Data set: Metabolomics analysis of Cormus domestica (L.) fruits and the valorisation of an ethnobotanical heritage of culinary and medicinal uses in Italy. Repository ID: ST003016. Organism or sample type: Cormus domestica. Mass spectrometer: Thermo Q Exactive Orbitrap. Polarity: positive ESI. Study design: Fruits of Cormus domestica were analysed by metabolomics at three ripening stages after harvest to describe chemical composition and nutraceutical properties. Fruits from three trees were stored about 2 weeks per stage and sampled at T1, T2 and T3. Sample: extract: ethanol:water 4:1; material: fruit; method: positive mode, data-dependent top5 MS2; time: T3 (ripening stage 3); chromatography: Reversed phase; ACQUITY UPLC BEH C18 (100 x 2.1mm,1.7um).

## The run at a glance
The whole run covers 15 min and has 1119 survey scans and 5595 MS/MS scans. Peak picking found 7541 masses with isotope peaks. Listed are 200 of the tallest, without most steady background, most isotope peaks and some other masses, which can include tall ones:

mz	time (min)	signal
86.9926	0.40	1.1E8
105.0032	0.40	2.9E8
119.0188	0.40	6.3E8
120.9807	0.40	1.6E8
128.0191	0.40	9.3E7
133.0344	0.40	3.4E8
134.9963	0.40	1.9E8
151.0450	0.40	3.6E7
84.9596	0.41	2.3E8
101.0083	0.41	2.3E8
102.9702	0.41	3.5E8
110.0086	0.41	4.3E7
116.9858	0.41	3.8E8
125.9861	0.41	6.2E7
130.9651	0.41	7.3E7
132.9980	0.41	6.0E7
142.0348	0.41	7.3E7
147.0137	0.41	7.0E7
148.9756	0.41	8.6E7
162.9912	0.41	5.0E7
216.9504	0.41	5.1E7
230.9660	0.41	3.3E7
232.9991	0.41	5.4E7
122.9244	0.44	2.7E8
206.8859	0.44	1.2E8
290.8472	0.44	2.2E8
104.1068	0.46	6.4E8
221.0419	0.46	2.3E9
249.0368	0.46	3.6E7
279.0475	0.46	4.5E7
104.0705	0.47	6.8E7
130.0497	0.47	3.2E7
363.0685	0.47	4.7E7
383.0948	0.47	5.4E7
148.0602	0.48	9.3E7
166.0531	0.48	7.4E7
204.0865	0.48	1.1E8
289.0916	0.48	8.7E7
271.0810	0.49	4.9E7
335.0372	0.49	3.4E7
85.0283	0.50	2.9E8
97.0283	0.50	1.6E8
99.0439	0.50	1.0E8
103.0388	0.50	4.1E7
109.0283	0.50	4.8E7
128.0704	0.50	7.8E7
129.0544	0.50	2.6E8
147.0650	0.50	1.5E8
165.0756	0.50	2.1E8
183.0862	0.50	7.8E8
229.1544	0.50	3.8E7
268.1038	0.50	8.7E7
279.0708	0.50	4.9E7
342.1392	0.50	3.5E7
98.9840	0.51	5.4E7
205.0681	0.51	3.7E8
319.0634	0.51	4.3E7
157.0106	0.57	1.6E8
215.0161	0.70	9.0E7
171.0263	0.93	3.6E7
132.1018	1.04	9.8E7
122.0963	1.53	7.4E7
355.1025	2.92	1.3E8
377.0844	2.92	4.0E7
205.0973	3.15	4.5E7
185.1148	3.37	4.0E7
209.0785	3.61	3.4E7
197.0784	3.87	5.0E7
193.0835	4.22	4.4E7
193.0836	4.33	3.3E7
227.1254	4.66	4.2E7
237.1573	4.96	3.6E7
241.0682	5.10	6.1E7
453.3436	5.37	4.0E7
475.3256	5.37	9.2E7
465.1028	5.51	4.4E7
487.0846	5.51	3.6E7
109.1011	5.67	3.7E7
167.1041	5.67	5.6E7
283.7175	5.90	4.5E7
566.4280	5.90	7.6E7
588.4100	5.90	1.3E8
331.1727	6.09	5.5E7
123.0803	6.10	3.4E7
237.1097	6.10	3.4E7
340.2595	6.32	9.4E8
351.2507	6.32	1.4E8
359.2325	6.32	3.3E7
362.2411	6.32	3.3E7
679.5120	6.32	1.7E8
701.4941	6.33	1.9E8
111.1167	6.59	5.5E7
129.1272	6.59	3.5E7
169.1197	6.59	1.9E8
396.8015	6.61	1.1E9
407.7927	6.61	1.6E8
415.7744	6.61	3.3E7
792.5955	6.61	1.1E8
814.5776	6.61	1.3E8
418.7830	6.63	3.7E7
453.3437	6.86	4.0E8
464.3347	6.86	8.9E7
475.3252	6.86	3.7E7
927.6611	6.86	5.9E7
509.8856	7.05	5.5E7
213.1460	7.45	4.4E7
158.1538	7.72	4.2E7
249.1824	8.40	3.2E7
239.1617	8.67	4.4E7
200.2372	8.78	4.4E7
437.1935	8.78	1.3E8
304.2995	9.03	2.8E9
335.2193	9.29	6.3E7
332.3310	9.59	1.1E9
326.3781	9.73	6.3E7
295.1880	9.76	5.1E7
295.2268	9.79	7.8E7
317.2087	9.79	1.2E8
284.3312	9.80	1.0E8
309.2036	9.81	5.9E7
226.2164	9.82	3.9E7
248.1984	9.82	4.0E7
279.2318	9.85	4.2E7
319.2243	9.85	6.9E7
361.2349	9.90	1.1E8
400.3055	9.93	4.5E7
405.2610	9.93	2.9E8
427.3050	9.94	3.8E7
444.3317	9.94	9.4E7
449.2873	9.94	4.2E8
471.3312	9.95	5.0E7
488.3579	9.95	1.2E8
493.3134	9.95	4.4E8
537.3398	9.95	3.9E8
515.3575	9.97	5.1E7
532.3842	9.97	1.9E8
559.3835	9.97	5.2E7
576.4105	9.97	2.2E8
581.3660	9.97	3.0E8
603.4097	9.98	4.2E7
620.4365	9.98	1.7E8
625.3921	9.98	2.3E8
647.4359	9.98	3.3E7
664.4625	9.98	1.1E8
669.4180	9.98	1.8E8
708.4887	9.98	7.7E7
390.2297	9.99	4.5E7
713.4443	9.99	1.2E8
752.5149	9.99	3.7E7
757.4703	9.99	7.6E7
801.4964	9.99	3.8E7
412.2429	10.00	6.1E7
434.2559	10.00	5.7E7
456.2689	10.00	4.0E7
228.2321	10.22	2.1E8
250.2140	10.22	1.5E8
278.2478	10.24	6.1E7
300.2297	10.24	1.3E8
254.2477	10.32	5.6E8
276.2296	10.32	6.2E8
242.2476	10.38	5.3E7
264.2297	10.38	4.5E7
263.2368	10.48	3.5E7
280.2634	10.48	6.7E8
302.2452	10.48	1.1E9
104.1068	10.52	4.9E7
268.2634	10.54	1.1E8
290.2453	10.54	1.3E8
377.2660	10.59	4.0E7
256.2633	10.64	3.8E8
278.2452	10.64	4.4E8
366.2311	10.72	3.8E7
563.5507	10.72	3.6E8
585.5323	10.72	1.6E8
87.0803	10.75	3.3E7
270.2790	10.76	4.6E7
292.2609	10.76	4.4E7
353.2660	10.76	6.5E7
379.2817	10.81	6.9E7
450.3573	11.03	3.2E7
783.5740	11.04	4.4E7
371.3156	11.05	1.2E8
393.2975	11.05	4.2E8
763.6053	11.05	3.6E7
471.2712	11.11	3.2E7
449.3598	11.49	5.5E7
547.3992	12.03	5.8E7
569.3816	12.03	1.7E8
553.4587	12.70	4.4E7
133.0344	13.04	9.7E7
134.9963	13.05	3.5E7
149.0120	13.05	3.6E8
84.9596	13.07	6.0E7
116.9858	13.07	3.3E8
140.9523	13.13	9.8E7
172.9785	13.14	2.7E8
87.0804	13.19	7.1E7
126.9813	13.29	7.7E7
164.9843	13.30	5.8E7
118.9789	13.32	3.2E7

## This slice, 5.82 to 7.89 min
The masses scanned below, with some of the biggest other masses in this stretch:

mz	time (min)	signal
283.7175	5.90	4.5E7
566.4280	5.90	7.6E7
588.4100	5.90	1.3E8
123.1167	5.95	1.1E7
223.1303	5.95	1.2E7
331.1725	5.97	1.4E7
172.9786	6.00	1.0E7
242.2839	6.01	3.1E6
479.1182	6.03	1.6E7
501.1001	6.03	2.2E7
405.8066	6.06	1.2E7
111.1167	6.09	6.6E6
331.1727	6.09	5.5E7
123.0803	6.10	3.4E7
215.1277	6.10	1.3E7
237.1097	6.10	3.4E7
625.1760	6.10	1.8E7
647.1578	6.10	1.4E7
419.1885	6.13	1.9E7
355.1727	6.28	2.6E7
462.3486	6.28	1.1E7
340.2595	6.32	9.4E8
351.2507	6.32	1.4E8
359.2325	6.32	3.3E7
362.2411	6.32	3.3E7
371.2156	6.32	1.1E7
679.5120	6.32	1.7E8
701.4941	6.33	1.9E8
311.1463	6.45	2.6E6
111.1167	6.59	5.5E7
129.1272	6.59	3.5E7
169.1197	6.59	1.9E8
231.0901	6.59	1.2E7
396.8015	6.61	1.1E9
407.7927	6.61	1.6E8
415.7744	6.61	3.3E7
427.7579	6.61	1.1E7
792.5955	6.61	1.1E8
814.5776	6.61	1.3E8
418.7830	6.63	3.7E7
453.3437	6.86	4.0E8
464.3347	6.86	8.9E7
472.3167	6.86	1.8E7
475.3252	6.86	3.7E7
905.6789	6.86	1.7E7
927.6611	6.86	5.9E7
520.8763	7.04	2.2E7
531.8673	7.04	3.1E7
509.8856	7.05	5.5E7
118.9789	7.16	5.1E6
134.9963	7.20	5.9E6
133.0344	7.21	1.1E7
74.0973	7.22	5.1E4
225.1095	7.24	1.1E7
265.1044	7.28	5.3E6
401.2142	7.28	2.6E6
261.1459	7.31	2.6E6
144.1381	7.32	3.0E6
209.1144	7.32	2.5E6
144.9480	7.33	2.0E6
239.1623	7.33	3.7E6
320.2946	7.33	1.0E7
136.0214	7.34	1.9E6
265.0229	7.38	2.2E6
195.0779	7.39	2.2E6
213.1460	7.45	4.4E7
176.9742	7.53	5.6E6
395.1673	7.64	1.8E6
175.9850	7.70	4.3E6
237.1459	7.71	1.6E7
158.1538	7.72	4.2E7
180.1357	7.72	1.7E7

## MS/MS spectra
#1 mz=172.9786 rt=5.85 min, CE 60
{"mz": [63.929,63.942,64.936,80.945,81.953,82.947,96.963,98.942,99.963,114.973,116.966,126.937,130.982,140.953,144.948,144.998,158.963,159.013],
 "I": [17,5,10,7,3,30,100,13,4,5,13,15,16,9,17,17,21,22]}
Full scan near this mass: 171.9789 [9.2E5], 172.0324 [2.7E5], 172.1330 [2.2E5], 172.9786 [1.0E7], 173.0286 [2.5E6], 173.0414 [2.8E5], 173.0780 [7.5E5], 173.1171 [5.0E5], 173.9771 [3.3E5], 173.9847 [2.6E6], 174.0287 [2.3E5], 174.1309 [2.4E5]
Likely inorganic or metal-containing ion. (p = 0.80)

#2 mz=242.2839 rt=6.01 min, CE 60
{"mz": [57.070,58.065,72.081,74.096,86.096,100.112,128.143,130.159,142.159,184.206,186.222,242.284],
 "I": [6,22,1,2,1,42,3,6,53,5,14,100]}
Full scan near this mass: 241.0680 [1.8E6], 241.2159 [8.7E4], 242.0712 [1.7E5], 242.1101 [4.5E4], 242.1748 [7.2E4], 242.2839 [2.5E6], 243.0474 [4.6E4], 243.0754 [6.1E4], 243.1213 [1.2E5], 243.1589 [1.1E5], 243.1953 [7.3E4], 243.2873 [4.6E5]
[M]+ of Tetrabutylammonium (C16H36N); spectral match. CCCC[N+](CCCC)(CCCC)CCCC.
Peak assignments: m/z 242.284 C16H36N+ (precursor); m/z 186.222 C12H28N+ (loss of C4H8); m/z 184.206 C12H26N+ (loss of C4H10); m/z 142.159 C9H20N+; m/z 130.159 C8H20N+; m/z 128.143 C8H18N+; m/z 100.112 C6H14N+; m/z 86.096 C5H12N+; m/z 74.096 C4H12N+; m/z 72.081 C4H10N+; m/z 58.065 C3H8N+

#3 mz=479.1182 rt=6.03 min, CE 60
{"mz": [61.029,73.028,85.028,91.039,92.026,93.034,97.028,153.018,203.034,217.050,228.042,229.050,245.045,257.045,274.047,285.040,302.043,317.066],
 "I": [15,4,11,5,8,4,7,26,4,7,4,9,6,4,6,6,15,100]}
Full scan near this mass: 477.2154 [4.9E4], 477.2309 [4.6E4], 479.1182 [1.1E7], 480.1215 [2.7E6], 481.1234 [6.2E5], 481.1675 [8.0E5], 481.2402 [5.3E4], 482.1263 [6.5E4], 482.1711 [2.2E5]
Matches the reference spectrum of Isorhamnetin-3-O-glucoside. Formula C22H22O12, ion [M+H]+, structure COc1cc(-c2oc3cc(O)cc(O)c3c(=O)c2OC2OC(CO)C(O)C(O)C2O)ccc1O. No standard was run, so an isomer is possible.
Peak assignments: m/z 317.066 C16H13O7+; m/z 302.043 C15H10O7+•; m/z 285.040 C15H9O6+; m/z 257.045 C14H9O5+; m/z 245.045 C13H9O5+; m/z 229.050 C13H9O4+; m/z 217.050 C12H9O4+; m/z 203.034 C11H7O4+; m/z 153.018 C7H5O4+; m/z 97.028 C5H5O2+; m/z 93.034 C6H5O+; m/z 91.039 C3H7O3+; m/z 85.028 C4H5O2+; m/z 73.028 C3H5O2+; m/z 61.029 C2H5O2+

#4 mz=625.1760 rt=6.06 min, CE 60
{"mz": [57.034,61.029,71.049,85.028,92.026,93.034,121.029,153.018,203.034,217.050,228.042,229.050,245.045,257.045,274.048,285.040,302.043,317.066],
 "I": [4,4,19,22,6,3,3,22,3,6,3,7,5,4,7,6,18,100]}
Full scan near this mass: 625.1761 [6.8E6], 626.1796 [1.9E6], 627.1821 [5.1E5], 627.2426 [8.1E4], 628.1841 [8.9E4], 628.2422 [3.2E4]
Composition C28H33O16+; not identified further. (p = 1.00).
Peak assignments: m/z 317.066 C16H13O7+; m/z 302.043 C15H10O7+•; m/z 285.040 C15H9O6+; m/z 245.045 C13H9O5+; m/z 229.050 C13H9O4+; m/z 217.050 C12H9O4+; m/z 153.018 C7H5O4+; m/z 85.028 C4H5O2+; m/z 71.049 C4H7O+; m/z 61.029 C2H5O2+; m/z 57.034 C3H5O+

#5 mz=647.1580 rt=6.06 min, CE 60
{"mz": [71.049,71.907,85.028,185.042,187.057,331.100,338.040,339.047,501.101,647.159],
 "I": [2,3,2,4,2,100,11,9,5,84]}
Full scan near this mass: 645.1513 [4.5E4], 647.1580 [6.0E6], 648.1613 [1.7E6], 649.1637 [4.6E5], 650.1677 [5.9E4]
Likely isorhamnetin-3-O-rutinoside, COc1cc(-c2oc3cc(O)cc(O)c3c(=O)c2OC2OC(COC3OC(C)C(O)C(O)C3O)C(O)C(O)C2O)ccc1O or a close isomer (C28H32O16, [M+Na]+). (p = 0.88). Class: Flavonoids.
Peak assignments: m/z 647.159 C28H32NaO16+ (precursor); m/z 501.101 C22H22NaO12+; m/z 338.040 C16H11NaO7+•; m/z 331.100 C12H20NaO9+

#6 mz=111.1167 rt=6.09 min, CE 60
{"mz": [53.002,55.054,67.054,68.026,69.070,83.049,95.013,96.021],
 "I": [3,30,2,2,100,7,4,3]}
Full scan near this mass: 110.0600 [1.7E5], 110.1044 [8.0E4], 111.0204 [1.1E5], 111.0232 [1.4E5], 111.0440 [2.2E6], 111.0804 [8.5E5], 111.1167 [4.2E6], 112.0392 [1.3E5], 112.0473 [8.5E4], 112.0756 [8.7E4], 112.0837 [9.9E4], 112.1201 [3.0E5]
Composition C8H15+; not identified further. (p = 1.00).
Peak assignments: m/z 69.070 C5H9+ (loss of C3H6); m/z 55.054 C4H7+ (loss of C4H8)

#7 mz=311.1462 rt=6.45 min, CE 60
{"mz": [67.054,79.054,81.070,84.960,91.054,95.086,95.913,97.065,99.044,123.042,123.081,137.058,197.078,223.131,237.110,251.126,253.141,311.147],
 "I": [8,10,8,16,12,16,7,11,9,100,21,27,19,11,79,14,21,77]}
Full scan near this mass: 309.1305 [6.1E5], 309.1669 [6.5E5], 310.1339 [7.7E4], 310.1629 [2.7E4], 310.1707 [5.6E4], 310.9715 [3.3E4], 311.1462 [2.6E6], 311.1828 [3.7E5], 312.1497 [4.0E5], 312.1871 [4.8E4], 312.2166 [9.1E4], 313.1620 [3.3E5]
Likely formula C14H24O6 ([M+Na]+, ion C14H24NaO6+). (p = 0.75).
Peak assignments: m/z 311.147 C14H24NaO6+ (precursor); m/z 253.141 C12H22NaO4+ (loss of C2H2O2); m/z 251.126 C12H20NaO4+ (loss of C2H4O2); m/z 237.110 C11H18NaO4+ (loss of C3H6O2); m/z 223.131 C11H20NaO3+ (loss of C3H4O3); m/z 197.078 C8H14NaO4+; m/z 137.058 C6H10NaO2+; m/z 123.081 C8H11O+; m/z 123.042 C5H8NaO2+; m/z 99.044 C5H7O2+; m/z 97.065 C6H9O+; m/z 95.086 C7H11+; m/z 91.054 C7H7+; m/z 81.070 C6H9+; m/z 79.054 C6H7+; m/z 67.054 C5H7+

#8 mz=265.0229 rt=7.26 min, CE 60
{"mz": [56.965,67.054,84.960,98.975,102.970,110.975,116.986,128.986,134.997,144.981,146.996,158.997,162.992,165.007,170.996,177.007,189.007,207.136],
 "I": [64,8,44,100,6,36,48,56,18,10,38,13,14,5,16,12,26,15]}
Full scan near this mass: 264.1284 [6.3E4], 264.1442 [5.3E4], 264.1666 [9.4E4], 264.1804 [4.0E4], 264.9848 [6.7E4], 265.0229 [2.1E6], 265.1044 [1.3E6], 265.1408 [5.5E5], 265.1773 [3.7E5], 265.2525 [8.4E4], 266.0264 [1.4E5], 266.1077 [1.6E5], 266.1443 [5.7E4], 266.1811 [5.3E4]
Likely calcium adduct ion: CaC7H13O8+. (p = 0.84) The spectrum may be mixed.

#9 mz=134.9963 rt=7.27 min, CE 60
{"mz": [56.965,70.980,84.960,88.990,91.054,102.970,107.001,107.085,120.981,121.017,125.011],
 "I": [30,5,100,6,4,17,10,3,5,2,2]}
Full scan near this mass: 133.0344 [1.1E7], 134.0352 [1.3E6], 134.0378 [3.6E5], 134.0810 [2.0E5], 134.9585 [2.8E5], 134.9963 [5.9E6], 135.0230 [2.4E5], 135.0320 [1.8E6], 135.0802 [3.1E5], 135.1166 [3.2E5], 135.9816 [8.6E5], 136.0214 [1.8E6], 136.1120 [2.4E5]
Likely calcium adduct ion: CaC2H7O4+. (p = 0.78)

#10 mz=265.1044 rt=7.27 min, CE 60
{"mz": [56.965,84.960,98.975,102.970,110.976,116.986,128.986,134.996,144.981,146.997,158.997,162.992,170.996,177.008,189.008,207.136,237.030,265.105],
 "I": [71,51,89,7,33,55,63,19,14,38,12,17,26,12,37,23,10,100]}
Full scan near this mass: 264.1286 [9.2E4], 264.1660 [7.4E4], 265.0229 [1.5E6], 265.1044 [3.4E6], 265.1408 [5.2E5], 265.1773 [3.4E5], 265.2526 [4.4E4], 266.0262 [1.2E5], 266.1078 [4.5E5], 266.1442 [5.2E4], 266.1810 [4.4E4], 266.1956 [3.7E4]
Unassigned.

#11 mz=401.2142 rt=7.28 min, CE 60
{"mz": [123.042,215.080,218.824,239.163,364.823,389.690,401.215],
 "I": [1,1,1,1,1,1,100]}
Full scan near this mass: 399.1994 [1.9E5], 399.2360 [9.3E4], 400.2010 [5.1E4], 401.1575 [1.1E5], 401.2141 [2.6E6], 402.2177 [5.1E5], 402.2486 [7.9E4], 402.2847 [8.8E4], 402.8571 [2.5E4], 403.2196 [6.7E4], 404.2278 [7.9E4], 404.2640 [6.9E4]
Tentative composition C18H34NaO8+. A better scan would help confirm this.

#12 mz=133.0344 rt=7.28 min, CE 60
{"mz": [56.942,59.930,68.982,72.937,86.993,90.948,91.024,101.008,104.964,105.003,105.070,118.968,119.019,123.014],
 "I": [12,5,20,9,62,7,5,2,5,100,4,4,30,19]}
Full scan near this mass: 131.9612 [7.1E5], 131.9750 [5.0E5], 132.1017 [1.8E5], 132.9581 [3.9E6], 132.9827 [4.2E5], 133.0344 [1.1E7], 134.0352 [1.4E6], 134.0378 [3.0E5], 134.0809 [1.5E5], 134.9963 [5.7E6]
Likely magnesium adduct ion: MgC3H9O4+. (p = 0.97)

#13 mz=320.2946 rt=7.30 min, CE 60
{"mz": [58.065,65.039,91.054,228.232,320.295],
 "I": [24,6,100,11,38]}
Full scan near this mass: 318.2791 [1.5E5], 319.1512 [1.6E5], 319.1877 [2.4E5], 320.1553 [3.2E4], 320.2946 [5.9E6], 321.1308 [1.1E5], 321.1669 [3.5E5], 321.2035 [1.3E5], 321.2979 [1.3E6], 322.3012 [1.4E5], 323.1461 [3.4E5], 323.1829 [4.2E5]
Likely formula C21H38NO ([M]+, ion C21H38NO+). (p = 0.96). Class: Benzene and substituted derivatives.
Peak assignments: m/z 320.295 C21H38NO+ (precursor); m/z 228.232 C14H30NO+ (loss of C7H8); m/z 91.054 C7H7+; m/z 65.039 C5H5+; m/z 58.065 C3H8N+

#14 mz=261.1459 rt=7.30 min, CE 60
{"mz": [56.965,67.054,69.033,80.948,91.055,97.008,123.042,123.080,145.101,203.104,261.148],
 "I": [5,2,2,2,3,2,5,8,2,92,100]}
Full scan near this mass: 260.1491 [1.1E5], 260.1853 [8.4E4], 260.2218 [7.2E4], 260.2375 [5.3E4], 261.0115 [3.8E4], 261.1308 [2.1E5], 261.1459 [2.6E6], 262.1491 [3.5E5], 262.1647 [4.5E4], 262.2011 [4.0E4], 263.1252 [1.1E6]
Tentative composition C14H22NaO3+. (p = 0.70).
Peak assignments: m/z 261.148 C14H22NaO3+ (precursor); m/z 203.104 C11H16NaO2+ (loss of C3H6O); m/z 123.080 C8H11O+; m/z 123.042 C5H8NaO2+

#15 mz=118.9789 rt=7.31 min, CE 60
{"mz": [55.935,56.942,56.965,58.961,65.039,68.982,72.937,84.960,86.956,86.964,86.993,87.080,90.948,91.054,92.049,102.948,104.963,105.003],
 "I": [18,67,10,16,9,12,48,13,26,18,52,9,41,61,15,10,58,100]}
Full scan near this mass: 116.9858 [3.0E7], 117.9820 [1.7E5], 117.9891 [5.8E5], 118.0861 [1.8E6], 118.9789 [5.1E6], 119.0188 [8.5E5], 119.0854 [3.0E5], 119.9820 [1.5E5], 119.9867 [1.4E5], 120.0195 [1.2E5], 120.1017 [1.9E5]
Likely inorganic or metal-containing ion. (p = 0.80)

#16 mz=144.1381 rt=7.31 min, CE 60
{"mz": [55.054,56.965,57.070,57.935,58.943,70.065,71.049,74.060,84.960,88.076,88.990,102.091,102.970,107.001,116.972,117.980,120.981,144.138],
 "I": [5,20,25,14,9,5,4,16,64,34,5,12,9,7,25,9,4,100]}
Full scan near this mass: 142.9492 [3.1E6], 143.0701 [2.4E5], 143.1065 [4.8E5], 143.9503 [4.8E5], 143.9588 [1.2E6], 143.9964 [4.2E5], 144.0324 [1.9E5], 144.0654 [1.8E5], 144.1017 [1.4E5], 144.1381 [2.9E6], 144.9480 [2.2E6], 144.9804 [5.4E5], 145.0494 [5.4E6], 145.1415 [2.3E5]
Likely formula C8H17NO ([M+H]+, ion C8H18NO+). The spectrum may be mixed.

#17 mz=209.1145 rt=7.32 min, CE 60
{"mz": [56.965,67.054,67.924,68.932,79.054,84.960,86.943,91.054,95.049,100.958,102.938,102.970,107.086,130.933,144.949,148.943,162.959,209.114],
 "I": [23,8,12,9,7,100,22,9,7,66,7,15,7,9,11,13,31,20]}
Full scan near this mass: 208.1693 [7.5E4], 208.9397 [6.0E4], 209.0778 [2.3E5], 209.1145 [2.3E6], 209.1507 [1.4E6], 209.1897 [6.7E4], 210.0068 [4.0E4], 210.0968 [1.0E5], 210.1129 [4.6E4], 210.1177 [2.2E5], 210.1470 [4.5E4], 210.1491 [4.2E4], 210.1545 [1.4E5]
Tentative composition C10H18NaO3+. Much of the strong signal is not assigned to this ion.

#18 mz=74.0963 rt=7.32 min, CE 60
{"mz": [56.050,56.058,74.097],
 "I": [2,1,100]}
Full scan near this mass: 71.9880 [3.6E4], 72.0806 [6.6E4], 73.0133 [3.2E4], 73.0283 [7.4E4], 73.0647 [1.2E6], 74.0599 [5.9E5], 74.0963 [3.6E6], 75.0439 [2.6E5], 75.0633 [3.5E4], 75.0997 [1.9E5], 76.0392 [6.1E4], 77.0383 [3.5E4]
Composition C4H12N+; not identified further. A better scan would help confirm this.

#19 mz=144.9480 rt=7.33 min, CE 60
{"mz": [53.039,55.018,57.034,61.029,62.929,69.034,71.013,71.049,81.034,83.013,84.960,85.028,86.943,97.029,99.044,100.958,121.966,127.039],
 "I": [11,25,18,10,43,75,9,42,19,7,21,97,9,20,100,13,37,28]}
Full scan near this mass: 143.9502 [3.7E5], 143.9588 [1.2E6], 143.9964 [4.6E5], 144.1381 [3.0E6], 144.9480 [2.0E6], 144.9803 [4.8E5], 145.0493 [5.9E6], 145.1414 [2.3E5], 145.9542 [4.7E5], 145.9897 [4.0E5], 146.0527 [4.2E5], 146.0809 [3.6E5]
Likely inorganic or metal-containing ion. A better scan would help confirm this. (p = 0.78) The spectrum may be mixed.

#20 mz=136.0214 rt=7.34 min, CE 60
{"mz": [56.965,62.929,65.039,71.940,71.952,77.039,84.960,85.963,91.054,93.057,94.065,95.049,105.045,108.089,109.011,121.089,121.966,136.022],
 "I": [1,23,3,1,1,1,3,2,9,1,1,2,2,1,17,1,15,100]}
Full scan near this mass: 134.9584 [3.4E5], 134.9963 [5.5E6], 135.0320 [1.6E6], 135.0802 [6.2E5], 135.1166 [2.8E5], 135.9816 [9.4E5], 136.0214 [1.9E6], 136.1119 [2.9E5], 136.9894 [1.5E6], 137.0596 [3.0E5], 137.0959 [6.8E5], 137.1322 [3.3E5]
Tentative composition C7H6NS+. The spectrum may be mixed.

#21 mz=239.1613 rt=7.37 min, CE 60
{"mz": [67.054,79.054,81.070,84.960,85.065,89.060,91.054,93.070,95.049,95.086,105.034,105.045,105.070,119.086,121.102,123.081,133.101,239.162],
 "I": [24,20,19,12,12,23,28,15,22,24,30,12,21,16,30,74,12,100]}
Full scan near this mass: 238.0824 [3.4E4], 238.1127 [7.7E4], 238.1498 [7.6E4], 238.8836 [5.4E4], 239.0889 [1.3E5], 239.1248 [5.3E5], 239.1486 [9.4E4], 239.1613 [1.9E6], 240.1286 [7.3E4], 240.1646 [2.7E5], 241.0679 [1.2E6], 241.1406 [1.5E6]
Tentative composition C12H24NaO3+. (p = 0.74).
Peak assignments: m/z 239.162 C12H24NaO3+ (precursor); m/z 133.101 C10H13+; m/z 123.081 C8H11O+; m/z 121.102 C9H13+; m/z 119.086 C9H11+; m/z 105.070 C8H9+; m/z 95.086 C7H11+; m/z 95.049 C6H7O+; m/z 93.070 C7H9+; m/z 91.054 C7H7+; m/z 85.065 C5H9O+; m/z 81.070 C6H9+; m/z 79.054 C6H7+; m/z 67.054 C5H7+

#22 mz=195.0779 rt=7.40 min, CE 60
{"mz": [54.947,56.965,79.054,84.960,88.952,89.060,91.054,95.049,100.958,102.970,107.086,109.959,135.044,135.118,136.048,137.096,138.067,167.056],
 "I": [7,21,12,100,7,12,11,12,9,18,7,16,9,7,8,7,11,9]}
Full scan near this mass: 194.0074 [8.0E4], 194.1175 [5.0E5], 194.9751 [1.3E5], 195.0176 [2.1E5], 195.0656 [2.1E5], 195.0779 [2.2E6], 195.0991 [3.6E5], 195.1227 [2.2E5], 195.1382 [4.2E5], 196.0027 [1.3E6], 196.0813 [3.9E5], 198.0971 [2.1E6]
Fragments with one fitting formula: 107.086 C8H11+, 95.049 C6H7O+, 91.054 C7H7+, 89.060 C4H9O2+, 79.054 C6H7+.

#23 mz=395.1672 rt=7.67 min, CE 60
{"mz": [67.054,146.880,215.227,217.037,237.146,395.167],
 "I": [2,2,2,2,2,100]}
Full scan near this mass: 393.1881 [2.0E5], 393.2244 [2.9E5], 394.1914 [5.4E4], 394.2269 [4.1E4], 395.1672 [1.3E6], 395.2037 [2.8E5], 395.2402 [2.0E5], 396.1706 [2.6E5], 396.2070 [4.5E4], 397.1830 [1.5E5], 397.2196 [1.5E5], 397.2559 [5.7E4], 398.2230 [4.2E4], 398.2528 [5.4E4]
Tentative composition C18H28NaO8+.

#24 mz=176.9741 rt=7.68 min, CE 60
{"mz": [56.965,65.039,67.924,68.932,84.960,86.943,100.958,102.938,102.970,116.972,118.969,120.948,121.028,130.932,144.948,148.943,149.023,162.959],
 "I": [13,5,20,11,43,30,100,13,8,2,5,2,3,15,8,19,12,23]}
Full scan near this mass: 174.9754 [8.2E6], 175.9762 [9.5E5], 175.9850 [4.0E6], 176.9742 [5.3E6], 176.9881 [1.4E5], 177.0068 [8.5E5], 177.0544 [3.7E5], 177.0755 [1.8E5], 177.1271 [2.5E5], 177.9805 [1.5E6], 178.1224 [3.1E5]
Likely inorganic or metal-containing ion. (p = 0.80)

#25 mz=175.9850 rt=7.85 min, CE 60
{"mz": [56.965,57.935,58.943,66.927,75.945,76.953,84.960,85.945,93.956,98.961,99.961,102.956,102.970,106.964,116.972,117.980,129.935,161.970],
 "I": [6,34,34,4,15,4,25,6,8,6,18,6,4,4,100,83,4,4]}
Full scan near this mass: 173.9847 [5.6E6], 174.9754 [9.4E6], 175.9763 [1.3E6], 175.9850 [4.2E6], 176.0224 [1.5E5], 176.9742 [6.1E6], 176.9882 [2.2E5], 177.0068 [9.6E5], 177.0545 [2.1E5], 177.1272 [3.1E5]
Likely inorganic or metal-containing ion. (p = 0.80)

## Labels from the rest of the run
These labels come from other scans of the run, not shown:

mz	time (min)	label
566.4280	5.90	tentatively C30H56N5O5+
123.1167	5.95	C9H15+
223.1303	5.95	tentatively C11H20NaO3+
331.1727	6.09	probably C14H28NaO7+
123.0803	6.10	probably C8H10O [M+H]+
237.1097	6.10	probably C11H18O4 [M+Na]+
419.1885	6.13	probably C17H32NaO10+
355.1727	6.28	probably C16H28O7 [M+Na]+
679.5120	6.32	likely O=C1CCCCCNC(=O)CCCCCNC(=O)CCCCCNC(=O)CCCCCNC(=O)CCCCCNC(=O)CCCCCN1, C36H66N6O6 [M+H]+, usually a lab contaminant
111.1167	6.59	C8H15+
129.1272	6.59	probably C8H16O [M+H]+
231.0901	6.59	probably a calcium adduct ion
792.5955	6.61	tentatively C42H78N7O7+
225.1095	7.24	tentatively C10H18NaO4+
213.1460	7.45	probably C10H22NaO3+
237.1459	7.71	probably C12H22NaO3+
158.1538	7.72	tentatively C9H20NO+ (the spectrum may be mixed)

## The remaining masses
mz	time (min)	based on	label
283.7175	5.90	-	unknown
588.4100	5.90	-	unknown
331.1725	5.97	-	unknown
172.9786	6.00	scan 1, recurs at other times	probably an inorganic or metal-containing ion (perhaps background, or a peak's tail)
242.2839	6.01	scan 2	putatively Tetrabutylammonium, C16H36N [M]+, usually a lab contaminant
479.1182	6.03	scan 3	putatively Isorhamnetin-3-O-glucoside or an isomer, C22H22O12 [M+H]+
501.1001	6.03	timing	probably [M+Na]+ of the molecule that gives 479.1182 (putatively Isorhamnetin-3-O-glucoside or an isomer)
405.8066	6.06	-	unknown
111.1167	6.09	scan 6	C8H15+
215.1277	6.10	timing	probably [M+H]+ of the molecule that gives 237.1097 (C11H18O4)
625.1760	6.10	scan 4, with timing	probably [M+H]+ of the molecule that gives 647.1578 (likely isorhamnetin-3-O-rutinoside or an isomer)
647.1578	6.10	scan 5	likely isorhamnetin-3-O-rutinoside or an isomer, C28H32O16 [M+Na]+
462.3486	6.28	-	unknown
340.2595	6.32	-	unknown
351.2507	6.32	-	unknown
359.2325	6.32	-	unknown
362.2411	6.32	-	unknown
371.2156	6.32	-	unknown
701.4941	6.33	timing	probably [M+Na]+ of the molecule that gives 679.5120 (C36H66N6O6), usually a lab contaminant
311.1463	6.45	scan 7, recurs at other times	probably C14H24O6 [M+Na]+ (perhaps background, or a peak's tail)
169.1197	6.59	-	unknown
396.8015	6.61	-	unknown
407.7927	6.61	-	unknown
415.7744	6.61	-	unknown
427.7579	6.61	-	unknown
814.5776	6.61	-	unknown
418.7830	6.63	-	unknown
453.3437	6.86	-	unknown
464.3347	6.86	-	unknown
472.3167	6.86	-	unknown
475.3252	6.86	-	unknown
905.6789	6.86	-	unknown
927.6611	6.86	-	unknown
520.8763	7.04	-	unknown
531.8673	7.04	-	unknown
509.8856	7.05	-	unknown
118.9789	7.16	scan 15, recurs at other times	probably an inorganic or metal-containing ion (perhaps background, or a peak's tail)
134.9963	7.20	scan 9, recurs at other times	probably a calcium adduct ion (perhaps background, or a peak's tail)
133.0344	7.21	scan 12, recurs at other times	probably a magnesium adduct ion (perhaps background, or a peak's tail)
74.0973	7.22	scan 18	probably C4H12N+
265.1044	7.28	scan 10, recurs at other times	unknown (perhaps background, or a peak's tail)
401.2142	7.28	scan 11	tentatively C18H34NaO8+
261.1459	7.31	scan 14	tentatively C14H22NaO3+
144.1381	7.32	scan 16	probably C8H17NO [M+H]+ (the spectrum may be mixed)
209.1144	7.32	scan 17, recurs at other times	tentatively C10H18NaO3+ (the spectrum may be mixed) (perhaps background, or a peak's tail)
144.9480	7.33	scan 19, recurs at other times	probably an inorganic or metal-containing ion (perhaps background, or a peak's tail)
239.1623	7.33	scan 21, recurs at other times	tentatively C12H24NaO3+ (perhaps background, or a peak's tail)
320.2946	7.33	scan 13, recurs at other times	probably C21H38NO [M]+ (perhaps background, or a peak's tail)
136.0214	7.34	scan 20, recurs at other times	tentatively C7H6NS+ (the spectrum may be mixed) (perhaps background, or a peak's tail)
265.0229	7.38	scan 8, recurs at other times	probably a calcium adduct ion (perhaps background, or a peak's tail)
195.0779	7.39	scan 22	unknown
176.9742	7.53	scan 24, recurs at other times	probably an inorganic or metal-containing ion (perhaps background, or a peak's tail)
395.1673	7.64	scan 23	tentatively C18H28NaO8+
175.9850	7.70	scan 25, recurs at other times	probably an inorganic or metal-containing ion (perhaps background, or a peak's tail)
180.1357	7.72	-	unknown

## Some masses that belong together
- At 6.03 min, 2 masses probably come from one molecule, putatively Isorhamnetin-3-O-glucoside or an isomer (C22H22O12): 479.1182 [M+H]+ and 501.1001 [M+Na]+.
- At 6.10 min, 2 masses probably come from one molecule, likely isorhamnetin-3-O-rutinoside or an isomer (C28H32O16): 647.1578 [M+Na]+ and 625.1760 [M+H]+.
- At 6.10 min, 2 masses probably come from one molecule, C11H18O4: 237.1097 [M+Na]+ and 215.1277 [M+H]+.
- At 6.32 min, 2 masses probably come from one molecule, likely O=C1CCCCCNC(=O)CCCCCNC(=O)CCCCCNC(=O)CCCCCNC(=O)CCCCCNC(=O)CCCCCN1 (C36H66N6O6), usually a lab contaminant: 679.5120 [M+H]+ and 701.4941 [M+Na]+.